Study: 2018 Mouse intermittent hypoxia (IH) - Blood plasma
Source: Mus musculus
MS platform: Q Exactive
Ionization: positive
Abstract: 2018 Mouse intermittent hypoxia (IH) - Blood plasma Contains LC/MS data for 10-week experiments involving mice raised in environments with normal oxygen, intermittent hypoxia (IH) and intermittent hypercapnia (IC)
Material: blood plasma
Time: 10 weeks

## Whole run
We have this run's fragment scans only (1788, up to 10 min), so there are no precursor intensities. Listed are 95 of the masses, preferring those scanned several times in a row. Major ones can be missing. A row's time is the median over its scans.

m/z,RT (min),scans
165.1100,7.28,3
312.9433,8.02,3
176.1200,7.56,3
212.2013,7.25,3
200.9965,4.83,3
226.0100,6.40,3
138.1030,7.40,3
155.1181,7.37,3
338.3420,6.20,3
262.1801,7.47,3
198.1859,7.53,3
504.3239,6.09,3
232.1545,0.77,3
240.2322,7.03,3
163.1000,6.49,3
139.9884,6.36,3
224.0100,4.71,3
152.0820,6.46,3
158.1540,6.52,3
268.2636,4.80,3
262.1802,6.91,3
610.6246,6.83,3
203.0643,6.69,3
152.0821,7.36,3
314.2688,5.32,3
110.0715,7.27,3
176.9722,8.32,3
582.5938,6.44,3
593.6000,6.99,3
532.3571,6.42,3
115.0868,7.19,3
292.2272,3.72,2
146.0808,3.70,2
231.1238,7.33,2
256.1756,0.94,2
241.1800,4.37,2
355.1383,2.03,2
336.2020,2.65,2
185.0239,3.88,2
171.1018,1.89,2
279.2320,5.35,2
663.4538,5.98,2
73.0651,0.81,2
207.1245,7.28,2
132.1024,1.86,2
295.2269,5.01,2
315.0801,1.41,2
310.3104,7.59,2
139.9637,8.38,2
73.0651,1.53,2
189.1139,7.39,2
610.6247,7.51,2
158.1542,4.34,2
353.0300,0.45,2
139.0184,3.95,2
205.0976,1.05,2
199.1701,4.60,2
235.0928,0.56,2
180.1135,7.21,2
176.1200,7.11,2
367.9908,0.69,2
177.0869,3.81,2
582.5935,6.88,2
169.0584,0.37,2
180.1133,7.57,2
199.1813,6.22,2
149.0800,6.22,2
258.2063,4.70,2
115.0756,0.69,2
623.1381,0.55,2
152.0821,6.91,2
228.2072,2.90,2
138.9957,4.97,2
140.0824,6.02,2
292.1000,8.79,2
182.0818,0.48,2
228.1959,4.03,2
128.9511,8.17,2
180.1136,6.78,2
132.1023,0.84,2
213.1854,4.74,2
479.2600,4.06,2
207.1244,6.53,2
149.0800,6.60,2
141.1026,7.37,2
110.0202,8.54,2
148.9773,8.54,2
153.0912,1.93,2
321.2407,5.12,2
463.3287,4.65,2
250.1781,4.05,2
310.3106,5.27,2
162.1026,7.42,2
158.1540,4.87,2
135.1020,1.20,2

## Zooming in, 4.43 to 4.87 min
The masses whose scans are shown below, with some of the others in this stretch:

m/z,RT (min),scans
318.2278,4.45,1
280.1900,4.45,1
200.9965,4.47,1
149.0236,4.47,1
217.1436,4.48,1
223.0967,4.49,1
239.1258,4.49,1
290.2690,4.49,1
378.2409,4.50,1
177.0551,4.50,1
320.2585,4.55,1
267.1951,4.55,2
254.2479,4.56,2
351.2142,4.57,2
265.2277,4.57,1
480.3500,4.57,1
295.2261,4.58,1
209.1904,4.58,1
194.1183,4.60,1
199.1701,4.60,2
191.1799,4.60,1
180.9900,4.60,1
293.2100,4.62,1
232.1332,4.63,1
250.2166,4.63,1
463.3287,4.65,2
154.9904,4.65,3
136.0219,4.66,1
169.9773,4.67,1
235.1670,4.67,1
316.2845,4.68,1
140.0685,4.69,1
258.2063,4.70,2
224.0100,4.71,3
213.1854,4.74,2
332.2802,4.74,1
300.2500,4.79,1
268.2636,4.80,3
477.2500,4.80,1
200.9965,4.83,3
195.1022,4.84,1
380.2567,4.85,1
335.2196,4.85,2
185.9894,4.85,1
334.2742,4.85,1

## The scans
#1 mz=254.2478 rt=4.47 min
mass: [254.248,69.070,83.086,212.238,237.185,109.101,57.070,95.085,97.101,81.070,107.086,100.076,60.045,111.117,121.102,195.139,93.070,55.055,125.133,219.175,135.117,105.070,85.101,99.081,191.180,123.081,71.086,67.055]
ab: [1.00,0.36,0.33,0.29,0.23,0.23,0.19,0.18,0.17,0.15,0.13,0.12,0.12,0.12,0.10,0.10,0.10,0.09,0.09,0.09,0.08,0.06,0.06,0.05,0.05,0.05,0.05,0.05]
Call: Likely formula C16H31NO ([M+H]+, ion C16H32NO+). (p = 0.72).
Peak formulas, by exact mass: 55.055 C4H7+; 57.070 C4H9+; 60.045 C2H6NO+; 67.055 C5H7+; 69.070 C5H9+; 71.086 C5H11+; 81.070 C6H9+; 83.086 C6H11+; 85.101 C6H13+; 93.070 C7H9+; 95.085 C7H11+; 97.101 C7H13+; 99.081 C6H11O+; 100.076 C5H10NO+; 105.070 C8H9+; 107.086 C8H11+; 109.101 C8H13+; 111.117 C8H15+; 121.102 C9H13+; 123.081 C8H11O+; 125.133 C9H17+; 135.117 C10H15+; 191.180 C14H23+; 212.238 C14H30N+ (C2H2O lost); 254.248 C16H32NO+ (precursor)

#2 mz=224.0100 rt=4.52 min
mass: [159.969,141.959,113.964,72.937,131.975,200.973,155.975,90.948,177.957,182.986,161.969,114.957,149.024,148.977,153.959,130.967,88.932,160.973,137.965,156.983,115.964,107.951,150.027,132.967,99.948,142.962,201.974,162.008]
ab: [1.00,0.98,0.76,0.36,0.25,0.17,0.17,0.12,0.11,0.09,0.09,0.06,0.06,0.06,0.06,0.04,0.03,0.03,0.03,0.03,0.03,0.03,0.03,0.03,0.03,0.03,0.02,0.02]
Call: Likely inorganic or metal-containing ion. (p = 0.80)

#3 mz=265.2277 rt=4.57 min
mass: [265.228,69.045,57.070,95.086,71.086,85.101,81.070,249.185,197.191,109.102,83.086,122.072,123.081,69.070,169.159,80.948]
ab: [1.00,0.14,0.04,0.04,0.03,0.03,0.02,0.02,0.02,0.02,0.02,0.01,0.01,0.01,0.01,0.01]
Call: Likely formula C16H28N2O ([M+H]+, ion C16H29N2O+). (p = 0.85).
Peak formulas, by exact mass: 57.070 C4H9+; 69.045 C3H5N2+; 69.070 C5H9+; 71.086 C5H11+; 81.070 C6H9+; 83.086 C6H11+; 85.101 C6H13+; 95.086 C7H11+; 109.102 C8H13+; 123.081 C8H11O+; 169.159 C11H21O+ (C5H8N2 lost); 197.191 C13H25O+ (C3H4N2 lost); 265.228 C16H29N2O+ (precursor)
Chance of each structure for C16H28N2O [M+H]+: CCCCCCCCCCC(=O)CCn1ccnc1 (in silico): 0.09; 1-imidazol-1-yltridecan-1-one, CCCCCCCCCCCCC(=O)n1ccnc1: 0.09; something else: 0.82

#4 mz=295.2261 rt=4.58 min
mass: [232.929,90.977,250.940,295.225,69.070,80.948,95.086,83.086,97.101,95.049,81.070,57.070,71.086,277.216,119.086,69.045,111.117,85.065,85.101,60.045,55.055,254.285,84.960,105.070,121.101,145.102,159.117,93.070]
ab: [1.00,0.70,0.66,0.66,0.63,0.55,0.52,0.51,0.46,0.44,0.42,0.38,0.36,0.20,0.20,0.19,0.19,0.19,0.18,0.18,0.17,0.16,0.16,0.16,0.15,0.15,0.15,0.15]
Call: Mass differences fit H2O to 277.216. Low-mass fragments fit 121.101 C9H13+, 119.086 C9H11+, 111.117 C8H15+, 105.070 C8H9+, 97.101 C7H13+, 95.086 C7H11+, 95.049 C6H7O+, 93.070 C7H9+, 85.101 C6H13+, 85.065 C5H9O+, 83.086 C6H11+, 81.070 C6H9+, 71.086 C5H11+, 69.070 C5H9+, 69.045 C3H5N2+, 60.045 C2H6NO+, 57.070 C4H9+, 55.055 C4H7+.

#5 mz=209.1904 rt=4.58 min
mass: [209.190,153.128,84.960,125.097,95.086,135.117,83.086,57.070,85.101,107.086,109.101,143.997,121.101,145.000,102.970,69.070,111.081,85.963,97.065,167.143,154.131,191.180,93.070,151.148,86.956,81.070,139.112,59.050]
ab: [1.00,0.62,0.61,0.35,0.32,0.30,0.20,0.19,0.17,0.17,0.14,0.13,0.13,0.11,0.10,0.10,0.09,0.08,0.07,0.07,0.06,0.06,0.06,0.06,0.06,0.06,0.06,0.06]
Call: Ion formula C14H25O+; adduct and structure open. (p = 0.97).
Peak formulas, by exact mass: 57.070 C4H9+; 59.050 C3H7O+; 69.070 C5H9+; 81.070 C6H9+; 83.086 C6H11+; 85.101 C6H13+; 93.070 C7H9+; 95.086 C7H11+; 97.065 C6H9O+; 107.086 C8H11+; 109.101 C8H13+; 111.081 C7H11O+ (C7H14 lost); 121.101 C9H13+ (C5H12O lost); 125.097 C8H13O+ (C6H12 lost); 135.117 C10H15+ (C4H10O lost); 139.112 C9H15O+ (C5H10 lost); 151.148 C11H19+ (C3H6O lost); 153.128 C10H17O+ (C4H8 lost); 167.143 C11H19O+ (C3H6 lost); 191.180 C14H23+ (H2O lost); 209.190 C14H25O+ (precursor)

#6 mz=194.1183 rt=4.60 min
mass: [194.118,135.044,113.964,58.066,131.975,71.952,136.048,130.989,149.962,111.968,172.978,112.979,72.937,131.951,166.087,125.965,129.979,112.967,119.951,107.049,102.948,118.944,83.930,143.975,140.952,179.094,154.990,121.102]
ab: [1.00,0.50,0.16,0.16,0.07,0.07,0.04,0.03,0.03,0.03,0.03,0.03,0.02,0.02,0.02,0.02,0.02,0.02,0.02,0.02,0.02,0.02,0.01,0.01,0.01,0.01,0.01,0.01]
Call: Tentatively (4-carboxyphenyl)methyl-trimethylazanium, C[N+](C)(C)Cc1ccc(C(=O)O)cc1 (C11H16NO2, [M]+). (p = 0.59).
Peak formulas, by exact mass: 58.066 C3H8N+; 135.044 C8H7O2+ (C3H9N lost); 194.118 C11H16NO2+ (precursor)
Chance of each structure for C11H16NO2 [M]+: (4-carboxyphenyl)methyl-trimethylazanium, C[N+](C)(C)Cc1ccc(C(=O)O)cc1: 0.59; something else: 0.41

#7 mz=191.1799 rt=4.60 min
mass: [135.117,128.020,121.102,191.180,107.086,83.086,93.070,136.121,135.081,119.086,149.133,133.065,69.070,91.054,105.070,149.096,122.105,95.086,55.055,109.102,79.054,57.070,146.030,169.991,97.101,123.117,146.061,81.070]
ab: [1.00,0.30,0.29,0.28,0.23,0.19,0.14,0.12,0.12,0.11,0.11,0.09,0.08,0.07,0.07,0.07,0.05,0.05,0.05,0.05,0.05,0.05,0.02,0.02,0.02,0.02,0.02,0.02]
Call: Best ion formula, uncertain: C14H23+. (p = 0.81).
Peak formulas, by exact mass: 55.055 C4H7+; 57.070 C4H9+; 69.070 C5H9+; 79.054 C6H7+; 83.086 C6H11+; 91.054 C7H7+; 93.070 C7H9+ (C7H14 lost); 95.086 C7H11+ (C7H12 lost); 105.070 C8H9+ (C6H14 lost); 107.086 C8H11+ (C6H12 lost); 109.102 C8H13+ (C6H10 lost); 119.086 C9H11+ (C5H12 lost); 121.102 C9H13+ (C5H10 lost); 135.117 C10H15+ (C4H8 lost); 149.133 C11H17+ (C3H6 lost); 191.180 C14H23+ (precursor)

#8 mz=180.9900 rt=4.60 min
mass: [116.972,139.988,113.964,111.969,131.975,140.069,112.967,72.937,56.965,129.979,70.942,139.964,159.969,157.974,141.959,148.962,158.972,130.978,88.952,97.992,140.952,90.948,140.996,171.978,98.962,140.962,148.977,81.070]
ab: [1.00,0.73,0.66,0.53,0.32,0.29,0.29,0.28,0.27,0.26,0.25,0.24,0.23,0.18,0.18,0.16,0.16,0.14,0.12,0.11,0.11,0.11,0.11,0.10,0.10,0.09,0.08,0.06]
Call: Likely inorganic or metal-containing ion. (p = 0.80)

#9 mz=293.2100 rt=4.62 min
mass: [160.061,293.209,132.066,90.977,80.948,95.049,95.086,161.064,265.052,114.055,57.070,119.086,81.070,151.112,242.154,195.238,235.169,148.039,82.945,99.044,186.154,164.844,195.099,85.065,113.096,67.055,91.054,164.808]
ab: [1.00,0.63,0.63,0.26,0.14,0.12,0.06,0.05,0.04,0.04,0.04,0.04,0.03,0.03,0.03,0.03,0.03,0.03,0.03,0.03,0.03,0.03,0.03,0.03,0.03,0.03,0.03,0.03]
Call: Low-mass fragments fit 95.086 C7H11+, 95.049 C6H7O+.

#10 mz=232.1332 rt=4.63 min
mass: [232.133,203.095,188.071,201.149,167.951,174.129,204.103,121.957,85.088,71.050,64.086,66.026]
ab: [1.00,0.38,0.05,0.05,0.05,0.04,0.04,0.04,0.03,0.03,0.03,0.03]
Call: Likely 7-Diethylamino-4-methylcoumarin, CCN(CC)c1ccc2c(C)cc(=O)oc2c1 (C14H17NO2, [M+H]+). (p = 0.81). Class: Coumarins and derivatives.
Peak formulas, by exact mass: 71.050 C4H7O+; 174.129 C12H16N+ (C2H2O2 lost); 188.071 C11H10NO2+ (C3H8 lost); 203.095 C12H13NO2+•; 204.103 C12H14NO2+ (C2H4 lost); 232.133 C14H18NO2+ (precursor)
Chance of each structure for C14H17NO2 [M+H]+: 7-Diethylamino-4-methylcoumarin, CCN(CC)c1ccc2c(C)cc(=O)oc2c1: 0.81; something else: 0.19

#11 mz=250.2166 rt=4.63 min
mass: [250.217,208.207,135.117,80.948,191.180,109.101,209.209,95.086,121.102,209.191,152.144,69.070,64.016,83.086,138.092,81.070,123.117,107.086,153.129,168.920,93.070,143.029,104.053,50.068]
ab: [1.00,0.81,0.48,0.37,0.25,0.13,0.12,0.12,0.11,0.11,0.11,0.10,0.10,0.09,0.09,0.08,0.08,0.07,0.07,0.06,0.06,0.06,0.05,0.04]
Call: Ion formula C16H28NO+; adduct and structure open. (p = 0.99).
Peak formulas, by exact mass: 69.070 C5H9+; 81.070 C6H9+; 83.086 C6H11+; 93.070 C7H9+; 95.086 C7H11+; 107.086 C8H11+; 109.101 C8H13+; 121.102 C9H13+; 123.117 C9H15+; 135.117 C10H15+; 138.092 C8H12NO+; 152.144 C10H18N+ (C6H10O lost); 153.129 C10H17O+ (C6H11N lost); 191.180 C14H23+ (C2H5NO lost); 208.207 C14H26N+ (C2H2O lost); 209.191 C14H25O+ (C2H3N lost); 250.217 C16H28NO+ (precursor)

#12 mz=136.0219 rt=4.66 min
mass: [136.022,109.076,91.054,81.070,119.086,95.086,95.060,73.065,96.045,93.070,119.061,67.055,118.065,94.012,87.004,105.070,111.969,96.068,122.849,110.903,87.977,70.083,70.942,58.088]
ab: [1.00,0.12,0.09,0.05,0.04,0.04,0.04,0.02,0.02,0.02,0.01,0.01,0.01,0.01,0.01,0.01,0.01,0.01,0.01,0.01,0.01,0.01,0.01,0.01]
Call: Mass differences fit C2H2O to 94.012.

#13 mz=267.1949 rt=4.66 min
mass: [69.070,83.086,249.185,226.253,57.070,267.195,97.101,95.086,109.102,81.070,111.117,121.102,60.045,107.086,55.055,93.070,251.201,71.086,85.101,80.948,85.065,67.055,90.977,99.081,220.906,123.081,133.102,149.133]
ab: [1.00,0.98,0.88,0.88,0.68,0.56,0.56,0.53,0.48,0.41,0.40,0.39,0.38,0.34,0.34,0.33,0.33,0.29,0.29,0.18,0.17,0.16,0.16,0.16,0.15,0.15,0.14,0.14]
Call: Ion formula C16H27O3+; adduct and structure open. (p = 0.99).
Peak formulas, by exact mass: 55.055 C4H7+; 57.070 C4H9+; 67.055 C5H7+; 69.070 C5H9+; 71.086 C5H11+; 81.070 C6H9+; 83.086 C6H11+; 85.065 C5H9O+; 85.101 C6H13+; 93.070 C7H9+; 95.086 C7H11+; 97.101 C7H13+; 99.081 C6H11O+; 107.086 C8H11+; 109.102 C8H13+; 111.117 C8H15+; 121.102 C9H13+; 123.081 C8H11O+; 133.102 C10H13+; 149.133 C11H17+; 249.185 C16H25O2+ (H2O lost); 267.195 C16H27O3+ (precursor)

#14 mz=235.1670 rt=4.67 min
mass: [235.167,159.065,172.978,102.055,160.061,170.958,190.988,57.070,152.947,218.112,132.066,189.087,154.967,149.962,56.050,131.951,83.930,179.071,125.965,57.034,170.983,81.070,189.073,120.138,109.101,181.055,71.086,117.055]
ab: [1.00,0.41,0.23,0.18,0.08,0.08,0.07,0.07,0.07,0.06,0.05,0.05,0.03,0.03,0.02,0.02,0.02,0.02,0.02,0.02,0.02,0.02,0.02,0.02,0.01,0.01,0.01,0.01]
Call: Ion formula C13H24NaO2+; adduct and structure open. This ion alone may not settle the call.

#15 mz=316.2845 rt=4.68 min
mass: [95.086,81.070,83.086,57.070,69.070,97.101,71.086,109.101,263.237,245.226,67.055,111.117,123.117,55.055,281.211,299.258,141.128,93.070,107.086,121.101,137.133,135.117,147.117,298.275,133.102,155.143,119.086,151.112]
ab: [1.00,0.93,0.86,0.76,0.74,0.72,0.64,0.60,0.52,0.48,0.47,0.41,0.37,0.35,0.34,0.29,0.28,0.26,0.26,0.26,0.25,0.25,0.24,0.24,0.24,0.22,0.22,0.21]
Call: Ion formula C18H38NO3+; adduct and structure open. (p = 1.00).
Peak formulas, by exact mass: 55.055 C4H7+; 57.070 C4H9+; 67.055 C5H7+; 69.070 C5H9+; 71.086 C5H11+; 81.070 C6H9+; 83.086 C6H11+; 93.070 C7H9+; 95.086 C7H11+; 97.101 C7H13+; 107.086 C8H11+; 109.101 C8H13+; 111.117 C8H15+; 119.086 C9H11+; 121.101 C9H13+; 123.117 C9H15+; 133.102 C10H13+; 135.117 C10H15+; 137.133 C10H17+; 141.128 C9H17O+; 147.117 C11H15+; 151.112 C10H15O+; 155.143 C10H19O+; 245.226 C18H29+; 263.237 C18H31O+ (2 H2O + NH3 lost); 298.275 C18H36NO2+ (H2O lost); 299.258 C18H35O3+ (NH3 lost)

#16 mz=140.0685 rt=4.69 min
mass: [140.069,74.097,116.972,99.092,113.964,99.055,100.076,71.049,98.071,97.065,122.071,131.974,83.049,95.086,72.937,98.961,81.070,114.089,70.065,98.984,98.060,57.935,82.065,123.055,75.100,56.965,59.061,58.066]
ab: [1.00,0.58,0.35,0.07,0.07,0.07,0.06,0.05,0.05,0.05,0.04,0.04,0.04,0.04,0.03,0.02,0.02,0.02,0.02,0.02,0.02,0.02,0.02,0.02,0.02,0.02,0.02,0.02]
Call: Low-mass fragments fit 100.076 C5H10NO+, 99.055 C4H7N2O+, 98.071 C4H8N3+, 71.049 C4H7O+.

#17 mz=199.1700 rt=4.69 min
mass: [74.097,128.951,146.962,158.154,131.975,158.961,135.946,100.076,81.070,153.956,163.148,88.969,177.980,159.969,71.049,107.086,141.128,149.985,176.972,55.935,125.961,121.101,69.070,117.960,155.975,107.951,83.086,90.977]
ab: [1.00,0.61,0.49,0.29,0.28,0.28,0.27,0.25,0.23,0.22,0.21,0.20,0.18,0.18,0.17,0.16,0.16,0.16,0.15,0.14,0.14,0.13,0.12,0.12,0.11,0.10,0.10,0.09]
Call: Ion formula C12H23O2+; adduct and structure open. Some main peaks are unassigned, so the spectrum may be mixed.

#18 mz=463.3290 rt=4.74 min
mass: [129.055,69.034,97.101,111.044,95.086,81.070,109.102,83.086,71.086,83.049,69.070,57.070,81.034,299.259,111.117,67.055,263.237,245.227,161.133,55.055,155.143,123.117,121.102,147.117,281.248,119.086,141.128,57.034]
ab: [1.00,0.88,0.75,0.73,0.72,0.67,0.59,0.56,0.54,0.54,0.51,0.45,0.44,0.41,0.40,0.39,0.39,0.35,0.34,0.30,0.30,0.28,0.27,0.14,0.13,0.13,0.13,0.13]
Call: Likely formula C24H46O8 ([M+H]+, ion C24H47O8+). (p = 0.78).
Peak formulas, by exact mass: 55.055 C4H7+; 57.034 C3H5O+; 57.070 C4H9+; 67.055 C5H7+; 69.034 C4H5O+; 69.070 C5H9+; 71.086 C5H11+; 81.034 C5H5O+; 81.070 C6H9+; 83.049 C5H7O+; 83.086 C6H11+; 95.086 C7H11+; 97.101 C7H13+; 109.102 C8H13+; 111.044 C6H7O2+; 111.117 C8H15+; 119.086 C9H11+; 121.102 C9H13+; 123.117 C9H15+; 129.055 C6H9O3+; 141.128 C9H17O+; 147.117 C11H15+; 155.143 C10H19O+; 161.133 C12H17+; 245.227 C18H29+; 281.248 C18H33O2+; 299.259 C18H35O3+
Chance of each structure for C24H46O8 [M+H]+: CCCCCCCCC1OC1CCCCCCCC(=O)OCC(O)C(O)C(O)C(O)CO: 0.09; CCCCCCCCC(O)C(O)CCCCCCCC(=O)OCC(O)C1OCC(O)C1O (in silico): 0.07; something else: 0.84

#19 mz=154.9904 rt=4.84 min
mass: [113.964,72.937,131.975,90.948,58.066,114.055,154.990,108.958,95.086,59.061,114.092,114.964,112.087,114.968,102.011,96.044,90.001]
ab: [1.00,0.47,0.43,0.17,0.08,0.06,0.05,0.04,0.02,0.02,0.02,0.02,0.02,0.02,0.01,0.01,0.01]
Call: Likely inorganic or metal-containing ion. (p = 0.80)

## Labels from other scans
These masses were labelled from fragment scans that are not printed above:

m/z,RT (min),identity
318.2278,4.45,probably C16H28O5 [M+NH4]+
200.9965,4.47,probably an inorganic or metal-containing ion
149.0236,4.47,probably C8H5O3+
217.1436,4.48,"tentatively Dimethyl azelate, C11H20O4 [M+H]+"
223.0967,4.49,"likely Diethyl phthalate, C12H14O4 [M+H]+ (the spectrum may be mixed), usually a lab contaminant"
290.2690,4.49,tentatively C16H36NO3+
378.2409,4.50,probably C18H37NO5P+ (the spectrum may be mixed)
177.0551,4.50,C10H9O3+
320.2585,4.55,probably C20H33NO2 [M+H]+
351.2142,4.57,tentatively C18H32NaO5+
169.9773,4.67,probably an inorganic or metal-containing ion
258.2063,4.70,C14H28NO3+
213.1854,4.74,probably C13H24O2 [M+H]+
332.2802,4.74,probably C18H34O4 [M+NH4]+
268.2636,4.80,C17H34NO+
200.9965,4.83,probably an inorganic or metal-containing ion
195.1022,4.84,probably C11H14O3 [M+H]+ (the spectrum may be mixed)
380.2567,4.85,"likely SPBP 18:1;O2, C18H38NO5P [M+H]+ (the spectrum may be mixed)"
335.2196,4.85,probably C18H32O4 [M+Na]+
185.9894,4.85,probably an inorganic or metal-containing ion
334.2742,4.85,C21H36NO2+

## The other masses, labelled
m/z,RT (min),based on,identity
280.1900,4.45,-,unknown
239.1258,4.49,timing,probably [M+Na]+ of the molecule that gives 217.1436 (tentatively Dimethyl azelate)
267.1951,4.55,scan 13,C16H27O3+
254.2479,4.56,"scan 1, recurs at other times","probably C16H31NO [M+H]+ (perhaps background, or a peak's tail)"
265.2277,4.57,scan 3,probably C16H28N2O [M+H]+
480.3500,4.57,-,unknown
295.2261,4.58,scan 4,unknown
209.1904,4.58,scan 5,C14H25O+
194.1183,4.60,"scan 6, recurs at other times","tentatively (4-carboxyphenyl)methyl-trimethylazanium, C11H16NO2 [M]+, usually a lab contaminant (perhaps background, or a peak's tail)"
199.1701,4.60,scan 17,probably C12H23O2+ (the spectrum may be mixed)
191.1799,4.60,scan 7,tentatively C14H23+
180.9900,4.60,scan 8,probably an inorganic or metal-containing ion
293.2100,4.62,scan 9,unknown
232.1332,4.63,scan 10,"likely 7-Diethylamino-4-methylcoumarin, C14H17NO2 [M+H]+, usually a lab contaminant"
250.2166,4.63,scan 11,C16H28NO+
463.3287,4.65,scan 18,probably C24H46O8 [M+H]+
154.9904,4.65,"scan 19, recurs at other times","probably an inorganic or metal-containing ion (perhaps background, or a peak's tail)"
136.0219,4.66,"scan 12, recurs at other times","unknown (perhaps background, or a peak's tail)"
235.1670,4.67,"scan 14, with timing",probably [M+Na]+ of the molecule that gives 213.1854 (C13H24O2)
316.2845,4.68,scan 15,C18H38NO3+
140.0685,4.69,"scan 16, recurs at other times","unknown (perhaps background, or a peak's tail)"
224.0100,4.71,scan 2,probably an inorganic or metal-containing ion
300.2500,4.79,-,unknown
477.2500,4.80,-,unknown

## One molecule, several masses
- At 4.48 min, 2 masses probably come from one molecule, tentatively Dimethyl azelate (C11H20O4): 217.1436 [M+H]+ and 239.1258 [M+Na]+.
- At 4.74 min, 2 masses probably come from one molecule, C13H24O2: 213.1854 [M+H]+ and 235.1670 [M+Na]+.